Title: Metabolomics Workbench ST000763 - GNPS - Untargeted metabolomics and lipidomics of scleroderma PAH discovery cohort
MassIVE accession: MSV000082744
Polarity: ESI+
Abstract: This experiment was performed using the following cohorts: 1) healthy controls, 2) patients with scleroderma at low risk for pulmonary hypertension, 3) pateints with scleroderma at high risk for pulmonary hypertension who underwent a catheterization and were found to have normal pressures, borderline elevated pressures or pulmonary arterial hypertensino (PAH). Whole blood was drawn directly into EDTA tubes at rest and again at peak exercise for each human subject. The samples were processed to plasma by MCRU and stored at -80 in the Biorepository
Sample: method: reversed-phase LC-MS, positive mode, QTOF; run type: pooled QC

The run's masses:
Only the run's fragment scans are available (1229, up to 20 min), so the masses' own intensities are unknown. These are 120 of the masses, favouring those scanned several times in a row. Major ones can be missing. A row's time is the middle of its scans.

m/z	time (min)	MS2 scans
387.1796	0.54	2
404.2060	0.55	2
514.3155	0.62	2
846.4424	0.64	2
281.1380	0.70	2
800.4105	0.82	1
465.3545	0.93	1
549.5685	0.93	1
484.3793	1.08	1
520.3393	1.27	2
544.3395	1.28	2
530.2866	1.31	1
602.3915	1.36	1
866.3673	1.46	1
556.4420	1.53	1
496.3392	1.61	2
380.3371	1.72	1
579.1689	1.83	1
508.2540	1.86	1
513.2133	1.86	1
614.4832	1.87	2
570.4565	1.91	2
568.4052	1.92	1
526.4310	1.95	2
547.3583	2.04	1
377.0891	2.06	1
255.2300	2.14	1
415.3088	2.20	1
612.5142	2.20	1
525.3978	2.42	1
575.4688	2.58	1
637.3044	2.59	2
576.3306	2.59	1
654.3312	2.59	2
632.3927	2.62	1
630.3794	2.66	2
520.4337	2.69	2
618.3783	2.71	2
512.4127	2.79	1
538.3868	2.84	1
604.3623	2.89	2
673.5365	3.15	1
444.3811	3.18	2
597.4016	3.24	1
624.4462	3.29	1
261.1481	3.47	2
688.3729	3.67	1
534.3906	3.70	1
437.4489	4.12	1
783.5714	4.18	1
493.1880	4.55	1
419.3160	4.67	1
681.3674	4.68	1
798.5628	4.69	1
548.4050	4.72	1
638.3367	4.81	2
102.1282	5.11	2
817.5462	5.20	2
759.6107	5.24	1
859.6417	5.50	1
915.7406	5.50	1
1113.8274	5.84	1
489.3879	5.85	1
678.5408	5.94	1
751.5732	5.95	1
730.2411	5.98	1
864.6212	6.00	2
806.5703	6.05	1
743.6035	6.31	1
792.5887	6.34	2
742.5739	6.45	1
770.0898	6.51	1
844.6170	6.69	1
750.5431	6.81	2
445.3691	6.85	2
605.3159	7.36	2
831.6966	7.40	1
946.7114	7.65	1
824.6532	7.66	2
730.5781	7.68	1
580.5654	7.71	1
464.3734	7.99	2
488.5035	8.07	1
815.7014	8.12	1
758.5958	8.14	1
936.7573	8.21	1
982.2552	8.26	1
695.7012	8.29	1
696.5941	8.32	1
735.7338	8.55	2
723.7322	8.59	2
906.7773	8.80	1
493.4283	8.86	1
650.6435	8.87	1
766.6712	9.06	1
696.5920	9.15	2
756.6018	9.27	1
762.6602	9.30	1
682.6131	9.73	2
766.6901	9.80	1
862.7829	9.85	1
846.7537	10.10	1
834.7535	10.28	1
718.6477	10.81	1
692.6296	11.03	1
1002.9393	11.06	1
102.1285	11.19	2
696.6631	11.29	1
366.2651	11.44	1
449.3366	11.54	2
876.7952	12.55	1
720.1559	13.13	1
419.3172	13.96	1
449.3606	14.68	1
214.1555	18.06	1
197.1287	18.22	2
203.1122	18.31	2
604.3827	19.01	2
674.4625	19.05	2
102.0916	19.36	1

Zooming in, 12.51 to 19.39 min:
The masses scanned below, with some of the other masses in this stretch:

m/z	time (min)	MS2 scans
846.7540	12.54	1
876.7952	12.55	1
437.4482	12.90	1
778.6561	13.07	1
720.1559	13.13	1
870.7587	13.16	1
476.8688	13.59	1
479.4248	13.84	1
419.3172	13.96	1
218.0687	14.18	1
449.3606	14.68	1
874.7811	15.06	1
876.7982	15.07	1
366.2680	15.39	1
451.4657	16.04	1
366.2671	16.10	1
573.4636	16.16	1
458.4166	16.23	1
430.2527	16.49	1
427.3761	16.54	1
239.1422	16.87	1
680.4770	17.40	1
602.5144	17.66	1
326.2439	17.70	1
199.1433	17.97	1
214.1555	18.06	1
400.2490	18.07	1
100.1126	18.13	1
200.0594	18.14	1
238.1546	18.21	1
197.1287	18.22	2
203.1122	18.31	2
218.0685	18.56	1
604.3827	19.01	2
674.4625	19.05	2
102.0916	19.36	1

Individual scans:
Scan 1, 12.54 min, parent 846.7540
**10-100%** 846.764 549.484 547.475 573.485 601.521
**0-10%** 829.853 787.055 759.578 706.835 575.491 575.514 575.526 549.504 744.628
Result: Ion formula C53H100NO6+; adduct and structure open.

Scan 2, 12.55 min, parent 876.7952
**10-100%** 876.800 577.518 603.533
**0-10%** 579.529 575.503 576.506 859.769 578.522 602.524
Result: C55H106NO6+; most likely C55H102O6 as [M+NH4]+. No structure assigned. Estimated probability 1.00. Likely class: Glycerolipids.
Fragment ions: m/z 876.800 C55H106NO6+ (precursor); m/z 603.533 C39H71O4+; m/z 577.518 C37H69O4+; m/z 575.503 C37H67O4+

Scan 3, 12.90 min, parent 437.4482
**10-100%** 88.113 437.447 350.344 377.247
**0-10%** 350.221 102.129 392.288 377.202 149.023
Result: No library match. Ranked ion formulas (unconfirmed): C28H57N2O+, score 0.23. Low-mass fragments fit 102.129 C6H16N+, 88.113 C5H14N+.

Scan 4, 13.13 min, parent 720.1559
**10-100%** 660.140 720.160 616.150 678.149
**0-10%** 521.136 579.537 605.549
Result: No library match. Ranked ion formulas (unconfirmed): C35H30NO16+, score 0.65. Under C35H30NO16+: peaks explained: 678.149 C33H28NO15+, 660.140 C33H26NO14+, 616.150 C32H26NO12+. Precursor loses C2H2O to 678.149.

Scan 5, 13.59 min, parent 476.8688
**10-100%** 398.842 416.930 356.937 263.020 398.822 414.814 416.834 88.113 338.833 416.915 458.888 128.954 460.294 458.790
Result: Reads as inorganic or metal-containing ion. Estimated probability 0.65.

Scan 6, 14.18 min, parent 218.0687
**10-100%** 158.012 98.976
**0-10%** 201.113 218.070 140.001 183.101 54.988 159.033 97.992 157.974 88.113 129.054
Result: Reads as calcium adduct ion (CaC7H16NO4+). Estimated probability 0.62.

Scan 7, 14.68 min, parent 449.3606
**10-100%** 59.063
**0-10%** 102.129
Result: Tentative composition C26H50NaO4+. This ion alone may not settle the call.

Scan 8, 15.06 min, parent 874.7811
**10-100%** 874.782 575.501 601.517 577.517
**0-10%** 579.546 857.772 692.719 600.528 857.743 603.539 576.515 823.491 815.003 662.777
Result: Level 3: TG 52:3 | C55H100O6 | [M+NH4]+.
Fragment ions: m/z 874.782 C55H104NO6+ (precursor); m/z 603.539 C39H71O4+; m/z 601.517 C39H69O4+

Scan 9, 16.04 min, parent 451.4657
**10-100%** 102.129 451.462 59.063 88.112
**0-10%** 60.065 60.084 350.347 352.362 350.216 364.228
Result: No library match. No confident formula. Low-mass fragments fit 102.129 C6H16N+, 88.112 C5H14N+.

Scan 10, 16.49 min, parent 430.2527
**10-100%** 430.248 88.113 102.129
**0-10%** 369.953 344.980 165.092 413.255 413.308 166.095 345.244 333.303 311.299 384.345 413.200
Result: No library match. No confident formula. Low-mass fragments fit 165.092 C10H13O2+, 102.129 C6H16N+.

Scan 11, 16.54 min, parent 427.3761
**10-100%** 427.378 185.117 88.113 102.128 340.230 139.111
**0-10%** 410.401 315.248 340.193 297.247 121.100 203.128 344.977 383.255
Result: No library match. No confident formula. Low-mass fragments fit 102.128 C6H16N+, 88.113 C5H14N+.

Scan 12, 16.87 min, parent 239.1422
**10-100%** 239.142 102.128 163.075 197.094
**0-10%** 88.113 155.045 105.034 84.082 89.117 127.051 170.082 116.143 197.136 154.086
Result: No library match. No confident formula. Low-mass fragments fit 116.143 C7H18N+, 102.128 C6H16N+.

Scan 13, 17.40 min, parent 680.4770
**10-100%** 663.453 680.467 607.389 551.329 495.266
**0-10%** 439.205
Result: Likely Tris(2,4-di-tert-butylphenyl)phosphate, CC(C)(C)c1ccc(OP(=O)(Oc2ccc(C(C)(C)C)cc2C(C)(C)C)Oc2ccc(C(C)(C)C)cc2C(C)(C)C)c(C(C)(C)C)c1 (C42H63O4P, [M+NH4]+). Estimated probability 0.73. Likely class: Organic phosphoric acids and derivatives.
Ranked candidates for C42H63O4P [M+NH4]+: Tris(2,4-di-tert-butylphenyl)phosphate, CC(C)(C)c1ccc(OP(=O)(Oc2ccc(C(C)(C)C)cc2C(C)(C)C)Oc2ccc(C(C)(C)C)cc2C(C)(C)C)c(C(C)(C)C)c1 (73%); tris(3,5-ditert-butylphenyl) phosphate, CC(C)(C)c1cc(OP(=O)(Oc2cc(C(C)(C)C)cc(C(C)(C)C)c2)Oc2cc(C(C)(C)C)cc(C(C)(C)C)c2)cc(C(C)(C)C)c1 (4%); none of these (23%)
Fragment ions: m/z 663.453 C42H64O4P+ (loss of NH3); m/z 551.329 C34H48O4P+; m/z 495.266 C30H40O4P+; m/z 439.205 C26H32O4P+

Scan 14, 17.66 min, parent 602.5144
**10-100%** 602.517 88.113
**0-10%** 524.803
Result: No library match. Ranked ion formulas (unconfirmed): C38H68NO4+, score 0.51. Low-mass fragments fit 88.113 C5H14N+.

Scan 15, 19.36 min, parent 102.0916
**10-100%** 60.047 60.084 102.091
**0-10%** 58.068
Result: Tentative composition C5H12NO+.

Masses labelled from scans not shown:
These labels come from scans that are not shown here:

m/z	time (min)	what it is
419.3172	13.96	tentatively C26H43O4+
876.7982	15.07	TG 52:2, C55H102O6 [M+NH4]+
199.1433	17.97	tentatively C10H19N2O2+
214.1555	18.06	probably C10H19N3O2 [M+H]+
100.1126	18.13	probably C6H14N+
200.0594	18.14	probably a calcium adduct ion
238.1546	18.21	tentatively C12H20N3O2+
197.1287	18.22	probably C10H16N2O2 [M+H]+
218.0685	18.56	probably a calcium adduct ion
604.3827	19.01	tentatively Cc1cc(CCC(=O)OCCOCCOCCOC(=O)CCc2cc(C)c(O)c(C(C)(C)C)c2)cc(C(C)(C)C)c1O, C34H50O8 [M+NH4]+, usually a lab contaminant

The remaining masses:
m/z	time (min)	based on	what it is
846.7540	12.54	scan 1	probably C53H100NO6+
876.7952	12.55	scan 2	probably C55H102O6 [M+NH4]+
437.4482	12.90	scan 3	unassigned
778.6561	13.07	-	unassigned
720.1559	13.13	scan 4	unassigned
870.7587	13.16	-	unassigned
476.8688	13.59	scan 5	probably an inorganic or metal-containing ion
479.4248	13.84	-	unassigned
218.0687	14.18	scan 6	probably a calcium adduct ion
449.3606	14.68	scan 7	tentatively C26H50NaO4+
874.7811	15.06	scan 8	TG 52:3, C55H100O6 [M+NH4]+
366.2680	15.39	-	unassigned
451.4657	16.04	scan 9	unassigned
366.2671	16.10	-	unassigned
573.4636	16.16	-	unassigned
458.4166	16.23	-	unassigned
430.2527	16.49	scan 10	unassigned
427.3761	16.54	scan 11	unassigned
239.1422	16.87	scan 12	unassigned
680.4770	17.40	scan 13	likely Tris(2,4-di-tert-butylphenyl)phosphate, C42H63O4P [M+NH4]+, usually a lab contaminant
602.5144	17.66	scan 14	unassigned
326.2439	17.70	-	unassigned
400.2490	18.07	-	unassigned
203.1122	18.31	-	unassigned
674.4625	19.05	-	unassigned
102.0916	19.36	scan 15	tentatively C5H12NO+